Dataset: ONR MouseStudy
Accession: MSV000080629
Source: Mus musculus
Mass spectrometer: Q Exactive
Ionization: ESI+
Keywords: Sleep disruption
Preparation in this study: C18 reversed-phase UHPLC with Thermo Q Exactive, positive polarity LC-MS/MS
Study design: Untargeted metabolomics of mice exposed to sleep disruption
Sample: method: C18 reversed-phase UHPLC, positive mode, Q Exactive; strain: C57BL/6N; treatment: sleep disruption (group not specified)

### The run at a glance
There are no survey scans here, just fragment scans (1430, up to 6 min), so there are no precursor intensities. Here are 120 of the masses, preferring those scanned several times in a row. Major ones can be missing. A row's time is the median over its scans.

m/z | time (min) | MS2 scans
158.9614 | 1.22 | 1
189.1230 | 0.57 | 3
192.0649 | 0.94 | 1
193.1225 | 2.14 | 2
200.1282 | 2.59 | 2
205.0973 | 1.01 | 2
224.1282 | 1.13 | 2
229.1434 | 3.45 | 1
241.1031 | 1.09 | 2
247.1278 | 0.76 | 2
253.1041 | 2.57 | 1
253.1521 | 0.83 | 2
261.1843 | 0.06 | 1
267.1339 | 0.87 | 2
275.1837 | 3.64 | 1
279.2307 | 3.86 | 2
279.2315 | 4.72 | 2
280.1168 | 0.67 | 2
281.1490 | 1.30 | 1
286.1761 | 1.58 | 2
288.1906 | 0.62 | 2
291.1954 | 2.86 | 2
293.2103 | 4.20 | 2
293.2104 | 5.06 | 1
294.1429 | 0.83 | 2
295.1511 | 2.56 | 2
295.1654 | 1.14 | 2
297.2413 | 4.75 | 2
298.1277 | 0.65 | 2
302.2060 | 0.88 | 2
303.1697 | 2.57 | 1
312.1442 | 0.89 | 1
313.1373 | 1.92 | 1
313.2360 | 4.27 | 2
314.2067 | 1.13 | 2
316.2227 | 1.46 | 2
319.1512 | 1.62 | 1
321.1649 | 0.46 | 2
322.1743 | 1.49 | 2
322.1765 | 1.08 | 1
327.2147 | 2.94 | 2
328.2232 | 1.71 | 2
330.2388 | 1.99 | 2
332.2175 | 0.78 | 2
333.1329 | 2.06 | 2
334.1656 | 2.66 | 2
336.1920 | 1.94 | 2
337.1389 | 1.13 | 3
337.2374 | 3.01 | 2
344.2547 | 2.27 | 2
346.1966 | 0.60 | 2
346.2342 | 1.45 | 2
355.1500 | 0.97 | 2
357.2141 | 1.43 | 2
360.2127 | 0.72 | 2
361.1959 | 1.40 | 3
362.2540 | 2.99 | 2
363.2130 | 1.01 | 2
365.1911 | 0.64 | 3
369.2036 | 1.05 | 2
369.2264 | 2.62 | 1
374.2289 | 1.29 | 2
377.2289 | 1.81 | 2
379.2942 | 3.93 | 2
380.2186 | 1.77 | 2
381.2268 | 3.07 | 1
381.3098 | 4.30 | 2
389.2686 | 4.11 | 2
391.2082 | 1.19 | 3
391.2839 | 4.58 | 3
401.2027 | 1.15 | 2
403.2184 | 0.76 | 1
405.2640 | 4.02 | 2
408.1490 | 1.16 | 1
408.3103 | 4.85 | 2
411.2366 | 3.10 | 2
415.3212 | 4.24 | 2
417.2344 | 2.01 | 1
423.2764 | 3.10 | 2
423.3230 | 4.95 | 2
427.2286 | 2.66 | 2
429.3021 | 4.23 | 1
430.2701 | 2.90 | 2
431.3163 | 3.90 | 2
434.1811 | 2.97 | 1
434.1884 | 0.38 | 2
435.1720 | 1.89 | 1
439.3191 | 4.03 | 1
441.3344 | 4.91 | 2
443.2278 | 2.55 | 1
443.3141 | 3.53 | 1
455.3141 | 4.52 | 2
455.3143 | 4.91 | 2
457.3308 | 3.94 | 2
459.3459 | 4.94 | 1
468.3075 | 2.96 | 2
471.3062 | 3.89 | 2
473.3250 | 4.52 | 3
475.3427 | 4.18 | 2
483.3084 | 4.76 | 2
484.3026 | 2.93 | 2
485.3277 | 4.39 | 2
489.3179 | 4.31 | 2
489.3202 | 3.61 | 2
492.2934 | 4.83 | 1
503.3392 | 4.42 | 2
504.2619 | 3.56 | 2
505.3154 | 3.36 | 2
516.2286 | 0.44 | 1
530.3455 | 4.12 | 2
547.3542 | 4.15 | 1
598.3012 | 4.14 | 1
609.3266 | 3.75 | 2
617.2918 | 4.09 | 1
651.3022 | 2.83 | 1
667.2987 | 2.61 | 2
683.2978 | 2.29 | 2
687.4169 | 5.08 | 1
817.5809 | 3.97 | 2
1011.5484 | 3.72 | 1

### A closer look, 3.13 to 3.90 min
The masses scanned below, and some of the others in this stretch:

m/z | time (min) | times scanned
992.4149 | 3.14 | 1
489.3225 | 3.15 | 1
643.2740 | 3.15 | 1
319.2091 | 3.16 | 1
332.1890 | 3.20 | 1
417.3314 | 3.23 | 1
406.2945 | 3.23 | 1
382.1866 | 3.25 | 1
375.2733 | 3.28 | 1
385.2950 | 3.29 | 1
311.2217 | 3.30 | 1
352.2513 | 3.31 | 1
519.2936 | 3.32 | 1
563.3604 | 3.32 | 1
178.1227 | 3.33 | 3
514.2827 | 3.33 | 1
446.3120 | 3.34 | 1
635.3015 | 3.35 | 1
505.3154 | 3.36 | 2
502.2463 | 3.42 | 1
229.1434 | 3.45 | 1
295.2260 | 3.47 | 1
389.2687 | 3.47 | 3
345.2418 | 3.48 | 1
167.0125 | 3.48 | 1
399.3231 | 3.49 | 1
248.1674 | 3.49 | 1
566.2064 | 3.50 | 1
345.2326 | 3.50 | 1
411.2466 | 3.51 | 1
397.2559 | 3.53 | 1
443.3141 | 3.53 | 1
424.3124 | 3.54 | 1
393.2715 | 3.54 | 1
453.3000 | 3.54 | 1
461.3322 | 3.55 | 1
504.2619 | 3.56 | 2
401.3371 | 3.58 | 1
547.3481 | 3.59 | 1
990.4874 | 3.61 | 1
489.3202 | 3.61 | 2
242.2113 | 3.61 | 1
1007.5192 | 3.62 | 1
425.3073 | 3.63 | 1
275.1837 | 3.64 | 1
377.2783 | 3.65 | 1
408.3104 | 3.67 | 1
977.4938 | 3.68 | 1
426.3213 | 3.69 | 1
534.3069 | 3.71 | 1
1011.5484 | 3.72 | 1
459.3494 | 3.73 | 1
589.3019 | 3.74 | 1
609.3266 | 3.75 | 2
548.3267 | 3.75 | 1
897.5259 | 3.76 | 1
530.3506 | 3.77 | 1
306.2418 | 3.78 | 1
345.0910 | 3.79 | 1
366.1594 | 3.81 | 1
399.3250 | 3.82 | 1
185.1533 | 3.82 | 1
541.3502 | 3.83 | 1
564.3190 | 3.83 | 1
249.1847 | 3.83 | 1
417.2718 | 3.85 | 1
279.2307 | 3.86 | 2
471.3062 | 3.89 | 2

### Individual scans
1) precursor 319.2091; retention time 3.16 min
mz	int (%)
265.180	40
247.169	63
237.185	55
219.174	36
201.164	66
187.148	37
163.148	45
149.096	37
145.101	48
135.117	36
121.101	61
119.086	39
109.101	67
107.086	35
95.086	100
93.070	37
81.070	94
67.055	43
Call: Small ions: 163.148 C12H19+, 145.101 C11H13+, 109.101 C8H13+, 95.086 C7H11+, 81.070 C6H9+. No formula scored well. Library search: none.

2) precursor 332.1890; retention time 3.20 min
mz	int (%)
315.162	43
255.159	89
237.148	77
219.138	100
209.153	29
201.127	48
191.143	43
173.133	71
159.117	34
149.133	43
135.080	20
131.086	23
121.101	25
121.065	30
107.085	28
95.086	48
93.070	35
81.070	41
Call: Assigned product ions: 255.159 C14H23O4+, 219.138 C14H19O2+. Composition C16H30NO4S+; not identified further.

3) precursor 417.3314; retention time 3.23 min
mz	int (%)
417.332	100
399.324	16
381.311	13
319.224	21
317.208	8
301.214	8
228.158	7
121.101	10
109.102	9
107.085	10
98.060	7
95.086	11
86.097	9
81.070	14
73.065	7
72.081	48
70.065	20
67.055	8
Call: Composition C22H45N2O5+; not identified further.

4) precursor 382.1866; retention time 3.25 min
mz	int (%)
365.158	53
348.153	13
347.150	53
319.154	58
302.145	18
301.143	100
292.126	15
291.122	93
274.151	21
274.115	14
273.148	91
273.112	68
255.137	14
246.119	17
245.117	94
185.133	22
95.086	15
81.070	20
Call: Fragments: 301.143 C18H21O4+, 291.122 C16H19O5+, 245.117 C15H17O3+. Likely formula C19H24O7 ([M+NH4]+, ion C19H28NO7+).

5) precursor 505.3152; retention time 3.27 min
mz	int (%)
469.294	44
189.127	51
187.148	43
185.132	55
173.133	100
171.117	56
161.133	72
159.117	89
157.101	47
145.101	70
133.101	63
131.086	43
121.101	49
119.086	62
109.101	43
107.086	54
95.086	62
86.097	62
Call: Losses from the precursor: 2 H2O to 469.294. Small ions: 173.133 C13H17+, 161.133 C12H17+, 159.117 C12H15+, 145.101 C11H13+, 133.101 C10H13+. No formula scored well. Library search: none.

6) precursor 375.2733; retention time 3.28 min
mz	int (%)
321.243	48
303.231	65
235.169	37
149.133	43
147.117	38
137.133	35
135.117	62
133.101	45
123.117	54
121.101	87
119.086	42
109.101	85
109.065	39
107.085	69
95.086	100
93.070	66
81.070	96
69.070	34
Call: Losses from the precursor: 3 H2O to 321.243. Small ions: 109.101 C8H13+, 107.085 C8H11+, 95.086 C7H11+, 93.070 C7H9+, 81.070 C6H9+. No formula scored well. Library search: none.

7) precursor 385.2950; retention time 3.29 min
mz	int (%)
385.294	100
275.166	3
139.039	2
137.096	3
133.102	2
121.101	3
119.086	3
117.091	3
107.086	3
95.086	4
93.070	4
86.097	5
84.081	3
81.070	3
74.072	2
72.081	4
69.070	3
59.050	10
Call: Small ions: 95.086 C7H11+, 93.070 C7H9+, 86.097 C5H12N+, 72.081 C4H10N+, 59.050 C3H7O+. Possible markers: 86.097 (leucine or isoleucine immonium). No formula scored well. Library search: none.

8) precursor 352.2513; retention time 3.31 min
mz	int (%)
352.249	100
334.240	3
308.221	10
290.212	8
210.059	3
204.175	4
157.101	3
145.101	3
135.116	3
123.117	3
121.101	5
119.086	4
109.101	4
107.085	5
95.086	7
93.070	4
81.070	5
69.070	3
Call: Losses from the precursor: H2O to 334.240. Assigned product ions: 308.221 C18H30NO3+, 290.212 C18H28NO2+, 95.086 C7H11+, 81.070 C6H9+. Best ion formula, uncertain: C20H34NO4+.

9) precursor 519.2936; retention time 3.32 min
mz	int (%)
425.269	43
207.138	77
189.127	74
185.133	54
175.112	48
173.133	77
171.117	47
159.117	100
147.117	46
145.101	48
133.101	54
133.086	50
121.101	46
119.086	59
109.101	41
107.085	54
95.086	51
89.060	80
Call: Small ions: 173.133 C13H17+, 159.117 C12H15+, 133.101 C10H13+, 119.086 C9H11+, 89.060 C4H9O2+. Possible markers: 89.060 (polyethylene glycol unit). No formula scored well. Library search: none.

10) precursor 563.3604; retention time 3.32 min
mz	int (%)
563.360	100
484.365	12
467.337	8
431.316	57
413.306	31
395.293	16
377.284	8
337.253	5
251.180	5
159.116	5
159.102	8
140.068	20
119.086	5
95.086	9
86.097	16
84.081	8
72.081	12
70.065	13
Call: Losses from the precursor: C5H8O4 to 431.316. Small ions: 95.086 C7H11+, 86.097 C5H12N+, 84.081 C5H10N+, 72.081 C4H10N+, 70.065 C4H8N+. Possible markers: 86.097 (leucine or isoleucine immonium), 70.065 (proline immonium). No formula scored well. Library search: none.

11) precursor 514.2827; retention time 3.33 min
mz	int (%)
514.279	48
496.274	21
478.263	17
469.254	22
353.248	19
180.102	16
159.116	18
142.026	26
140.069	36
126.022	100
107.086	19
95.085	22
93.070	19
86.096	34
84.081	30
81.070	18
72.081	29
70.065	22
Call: Losses from the precursor: H2O to 496.274, 2 H2O to 478.263. Likely formula C26H43NO7S ([M+H]+, ion C26H44NO7S+).
Structure candidates for C26H43NO7S [M+H]+, most likely first: CC(CCC(=O)NCCS(=O)(=O)O)C1CCC2C3C(=O)C(O)C4CC(O)CCC4(C)C3CCC12C (in silico) 0.06; 7-oxo-taurodeoxycholate, CC(CCC(=O)NCCS(=O)(=O)O)C1CCC2C3C(=O)CC4CC(O)CCC4(C)C3CC(O)C12C 0.06; not listed 0.88

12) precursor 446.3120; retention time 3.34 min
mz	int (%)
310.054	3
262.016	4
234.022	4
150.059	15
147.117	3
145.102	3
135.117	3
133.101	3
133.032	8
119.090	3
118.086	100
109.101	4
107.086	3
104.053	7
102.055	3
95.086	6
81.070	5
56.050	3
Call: Likely formula C23H43NO7 ([M+H]+, ion C23H44NO7+). A better scan would help confirm this.

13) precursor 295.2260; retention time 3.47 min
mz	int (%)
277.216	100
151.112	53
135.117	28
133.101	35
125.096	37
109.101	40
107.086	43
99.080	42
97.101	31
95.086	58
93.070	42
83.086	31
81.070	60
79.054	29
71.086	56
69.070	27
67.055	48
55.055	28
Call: Peaks explained: 277.216 C18H29O2+, 81.070 C6H9+. Composition C18H31O3+; not identified further.

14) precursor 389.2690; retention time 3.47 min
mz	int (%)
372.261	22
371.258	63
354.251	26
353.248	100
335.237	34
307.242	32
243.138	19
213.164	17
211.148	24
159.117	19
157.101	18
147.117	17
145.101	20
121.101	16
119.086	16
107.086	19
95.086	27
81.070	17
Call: Peaks explained: 371.258 C24H35O3+, 353.248 C24H33O2+, 335.237 C24H31O+, 307.242 C23H31+, 211.148 C16H19+, 95.086 C7H11+. Composition C24H37O4+; not identified further.

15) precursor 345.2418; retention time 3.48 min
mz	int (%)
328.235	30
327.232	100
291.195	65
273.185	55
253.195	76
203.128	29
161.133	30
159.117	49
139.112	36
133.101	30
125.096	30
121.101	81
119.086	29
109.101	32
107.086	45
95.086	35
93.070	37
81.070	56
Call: Fragments: 327.232 C22H31O2+, 253.195 C19H25+. Best ion formula, uncertain: C22H33O3+.

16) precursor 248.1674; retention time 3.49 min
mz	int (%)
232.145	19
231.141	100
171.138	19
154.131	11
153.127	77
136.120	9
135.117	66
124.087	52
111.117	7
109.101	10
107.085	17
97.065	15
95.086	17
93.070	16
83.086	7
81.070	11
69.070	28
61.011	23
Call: Composition C12H26NO2S+; not identified further. This ion alone may not settle the call.

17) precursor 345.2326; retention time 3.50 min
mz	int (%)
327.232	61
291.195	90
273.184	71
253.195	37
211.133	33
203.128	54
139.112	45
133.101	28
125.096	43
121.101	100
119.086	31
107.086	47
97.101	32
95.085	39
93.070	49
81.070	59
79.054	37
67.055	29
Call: Small ions: 107.086 C8H11+, 95.085 C7H11+, 93.070 C7H9+, 81.070 C6H9+, 79.054 C6H7+. No formula scored well. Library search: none.

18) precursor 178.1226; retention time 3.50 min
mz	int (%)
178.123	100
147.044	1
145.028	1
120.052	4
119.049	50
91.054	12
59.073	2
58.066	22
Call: Fragments: 119.049 C8H7O+, 91.054 C7H7+, 58.066 C3H8N+. Composition C11H16NO+; not identified further.
Structure candidates for C11H16NO [M]+, most likely first: (3-formylphenyl)methyl-trimethylazanium, C[N+](C)(C)Cc1cccc(C=O)c1 0.34; (2-formylphenyl)methyl-trimethylazanium, C[N+](C)(C)Cc1ccccc1C=O 0.27; trimethyl(phenacyl)azanium, C[N+](C)(C)CC(=O)c1ccccc1 0.16; (4-formylphenyl)methyl-trimethylazanium, C[N+](C)(C)Cc1ccc(C=O)cc1 0.04; not listed 0.19

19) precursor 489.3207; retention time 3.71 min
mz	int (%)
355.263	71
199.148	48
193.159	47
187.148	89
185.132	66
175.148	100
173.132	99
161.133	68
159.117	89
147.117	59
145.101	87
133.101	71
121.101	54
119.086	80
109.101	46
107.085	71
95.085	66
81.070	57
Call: Likely formula C29H44O6 ([M+H]+, ion C29H45O6+).
Structure candidates for C29H44O6 [M+H]+, most likely first: CC1(C)CCC2(C(=O)O)CCC3=C(CCC4C3(C)CCC3C4(C)CC(O)C(O)C3(C)C(=O)O)C2C1 0.15; not listed 0.85

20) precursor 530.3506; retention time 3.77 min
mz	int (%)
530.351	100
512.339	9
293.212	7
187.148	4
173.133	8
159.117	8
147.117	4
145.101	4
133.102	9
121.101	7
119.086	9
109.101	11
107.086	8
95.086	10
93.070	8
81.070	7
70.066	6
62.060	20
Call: Fragment formulas: 512.339 C28H50NO5S+, 133.102 C10H13+, 119.086 C9H11+, 109.101 C8H13+, 95.086 C7H11+, 62.060 C2H8NO+. Best ion formula, uncertain: C28H52NO6S+.

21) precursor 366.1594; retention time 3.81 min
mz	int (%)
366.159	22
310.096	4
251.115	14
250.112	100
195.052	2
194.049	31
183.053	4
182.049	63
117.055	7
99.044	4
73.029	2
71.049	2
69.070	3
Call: Likely formula C16H23N5O3S ([M+H]+, ion C16H24N5O3S+).
Structure candidates for C16H23N5O3S [M+H]+, most likely first: CSc1nc(NCC=C(C)C)c2ncn(C3CC(O)C(CO)O3)c2n1 (in silico) 0.19; not listed 0.81

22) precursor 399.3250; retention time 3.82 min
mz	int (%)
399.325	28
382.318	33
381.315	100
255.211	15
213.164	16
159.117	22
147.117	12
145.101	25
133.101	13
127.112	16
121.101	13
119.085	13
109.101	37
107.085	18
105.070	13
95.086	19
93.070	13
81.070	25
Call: Assigned product ions: 381.315 C27H41O+, 109.101 C8H13+. Composition C27H43O2+; not identified further. Likely class: Steroids and steroid derivatives.

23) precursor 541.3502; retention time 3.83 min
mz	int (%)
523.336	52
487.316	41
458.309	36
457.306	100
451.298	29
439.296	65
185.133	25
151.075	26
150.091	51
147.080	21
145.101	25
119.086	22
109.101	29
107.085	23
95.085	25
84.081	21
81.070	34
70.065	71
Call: Small ions: 145.101 C11H13+, 109.101 C8H13+, 95.085 C7H11+, 81.070 C6H9+, 70.065 C4H8N+. Possible markers: 70.065 (proline immonium). Ranked ion formulas (unconfirmed): C28H49N2O8+ 0.25. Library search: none.

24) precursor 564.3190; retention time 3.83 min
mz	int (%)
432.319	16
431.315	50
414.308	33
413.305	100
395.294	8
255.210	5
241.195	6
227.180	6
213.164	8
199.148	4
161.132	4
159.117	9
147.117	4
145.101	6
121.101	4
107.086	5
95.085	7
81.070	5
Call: Fragment formulas: 213.164 C16H21+, 159.117 C12H15+, 145.101 C11H13+, 95.085 C7H11+. Likely formula C27H46O9S ([M+NH4]+, ion C27H50NO9S+).

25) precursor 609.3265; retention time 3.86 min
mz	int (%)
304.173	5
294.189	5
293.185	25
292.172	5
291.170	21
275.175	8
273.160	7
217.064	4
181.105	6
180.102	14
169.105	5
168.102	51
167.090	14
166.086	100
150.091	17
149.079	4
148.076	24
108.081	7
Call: Likely formula C33H44N4O7 ([M+H]+, ion C33H45N4O7+).
Structure candidates for C33H44N4O7 [M+H]+, most likely first: CCC1=C(C)C(Cc2[nH]c(Cc3[nH]c(CC4NC(=O)C(C)=C4CCO)c(C)c3CCC(=O)O)c(CCC(=O)O)c2C)NC1=O 0.10; not listed 0.90

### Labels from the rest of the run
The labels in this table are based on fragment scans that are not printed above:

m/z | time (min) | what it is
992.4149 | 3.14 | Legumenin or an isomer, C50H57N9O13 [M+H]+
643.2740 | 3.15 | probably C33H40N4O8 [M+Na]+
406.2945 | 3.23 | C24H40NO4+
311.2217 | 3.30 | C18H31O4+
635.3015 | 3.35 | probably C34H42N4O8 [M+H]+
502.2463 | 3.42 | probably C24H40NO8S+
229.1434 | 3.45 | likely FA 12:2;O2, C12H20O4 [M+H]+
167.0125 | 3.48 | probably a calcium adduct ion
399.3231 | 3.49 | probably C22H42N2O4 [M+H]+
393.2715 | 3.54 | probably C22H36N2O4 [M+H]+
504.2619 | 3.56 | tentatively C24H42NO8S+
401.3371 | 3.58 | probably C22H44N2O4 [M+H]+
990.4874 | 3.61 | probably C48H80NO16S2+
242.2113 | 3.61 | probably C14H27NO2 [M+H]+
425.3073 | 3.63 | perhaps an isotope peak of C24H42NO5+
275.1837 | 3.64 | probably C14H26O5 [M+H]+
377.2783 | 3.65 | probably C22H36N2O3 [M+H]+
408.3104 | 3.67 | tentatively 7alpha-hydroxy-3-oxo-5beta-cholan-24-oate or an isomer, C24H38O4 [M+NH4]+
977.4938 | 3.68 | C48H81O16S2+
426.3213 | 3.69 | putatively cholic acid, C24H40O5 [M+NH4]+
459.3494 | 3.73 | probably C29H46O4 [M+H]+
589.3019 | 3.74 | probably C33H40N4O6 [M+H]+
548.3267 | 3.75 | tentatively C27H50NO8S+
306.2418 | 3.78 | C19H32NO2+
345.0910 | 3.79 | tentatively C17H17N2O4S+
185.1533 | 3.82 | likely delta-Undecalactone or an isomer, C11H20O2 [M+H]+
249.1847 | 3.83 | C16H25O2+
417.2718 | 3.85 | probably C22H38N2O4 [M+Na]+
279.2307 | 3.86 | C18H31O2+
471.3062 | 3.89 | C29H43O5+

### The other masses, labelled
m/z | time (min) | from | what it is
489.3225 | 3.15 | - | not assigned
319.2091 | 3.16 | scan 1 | not assigned
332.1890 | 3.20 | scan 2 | C16H30NO4S+
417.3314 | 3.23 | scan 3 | C22H45N2O5+
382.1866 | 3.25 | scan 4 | probably C19H24O7 [M+NH4]+
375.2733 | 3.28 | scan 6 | not assigned
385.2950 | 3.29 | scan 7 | not assigned
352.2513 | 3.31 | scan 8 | tentatively C20H34NO4+
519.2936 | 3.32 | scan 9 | not assigned
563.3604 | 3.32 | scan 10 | not assigned
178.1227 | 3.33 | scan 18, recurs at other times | C11H16NO+ (perhaps background, or a peak's tail)
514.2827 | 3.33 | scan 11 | probably C26H43NO7S [M+H]+
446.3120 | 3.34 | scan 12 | probably C23H43NO7 [M+H]+
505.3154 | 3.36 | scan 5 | not assigned
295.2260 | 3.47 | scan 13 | C18H31O3+
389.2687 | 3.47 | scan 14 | C24H37O4+
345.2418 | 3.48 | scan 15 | tentatively C22H33O3+
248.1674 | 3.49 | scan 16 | probably C12H26NO2S+
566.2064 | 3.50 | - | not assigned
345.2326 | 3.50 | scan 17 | not assigned
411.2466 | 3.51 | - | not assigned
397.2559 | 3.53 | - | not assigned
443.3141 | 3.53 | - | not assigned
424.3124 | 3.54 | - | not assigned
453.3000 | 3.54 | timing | probably [M+H-2H2O]+ of the molecule that gives 489.3202 (C29H44O6)
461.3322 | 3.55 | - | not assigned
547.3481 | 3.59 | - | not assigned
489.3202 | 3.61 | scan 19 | probably C29H44O6 [M+H]+
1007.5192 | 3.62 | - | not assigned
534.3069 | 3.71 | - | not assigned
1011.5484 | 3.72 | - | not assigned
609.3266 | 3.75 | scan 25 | probably C33H44N4O7 [M+H]+
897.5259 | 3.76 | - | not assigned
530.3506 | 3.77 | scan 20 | tentatively C28H52NO6S+
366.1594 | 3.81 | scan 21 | probably C16H23N5O3S [M+H]+
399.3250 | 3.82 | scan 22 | C27H43O2+
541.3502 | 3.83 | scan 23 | not assigned
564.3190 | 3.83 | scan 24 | probably C27H46O9S [M+NH4]+

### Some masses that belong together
- At 3.61 min, 2 masses probably come from one molecule, C29H44O6: 489.3202 [M+H]+ and 453.3000 [M+H-2H2O]+.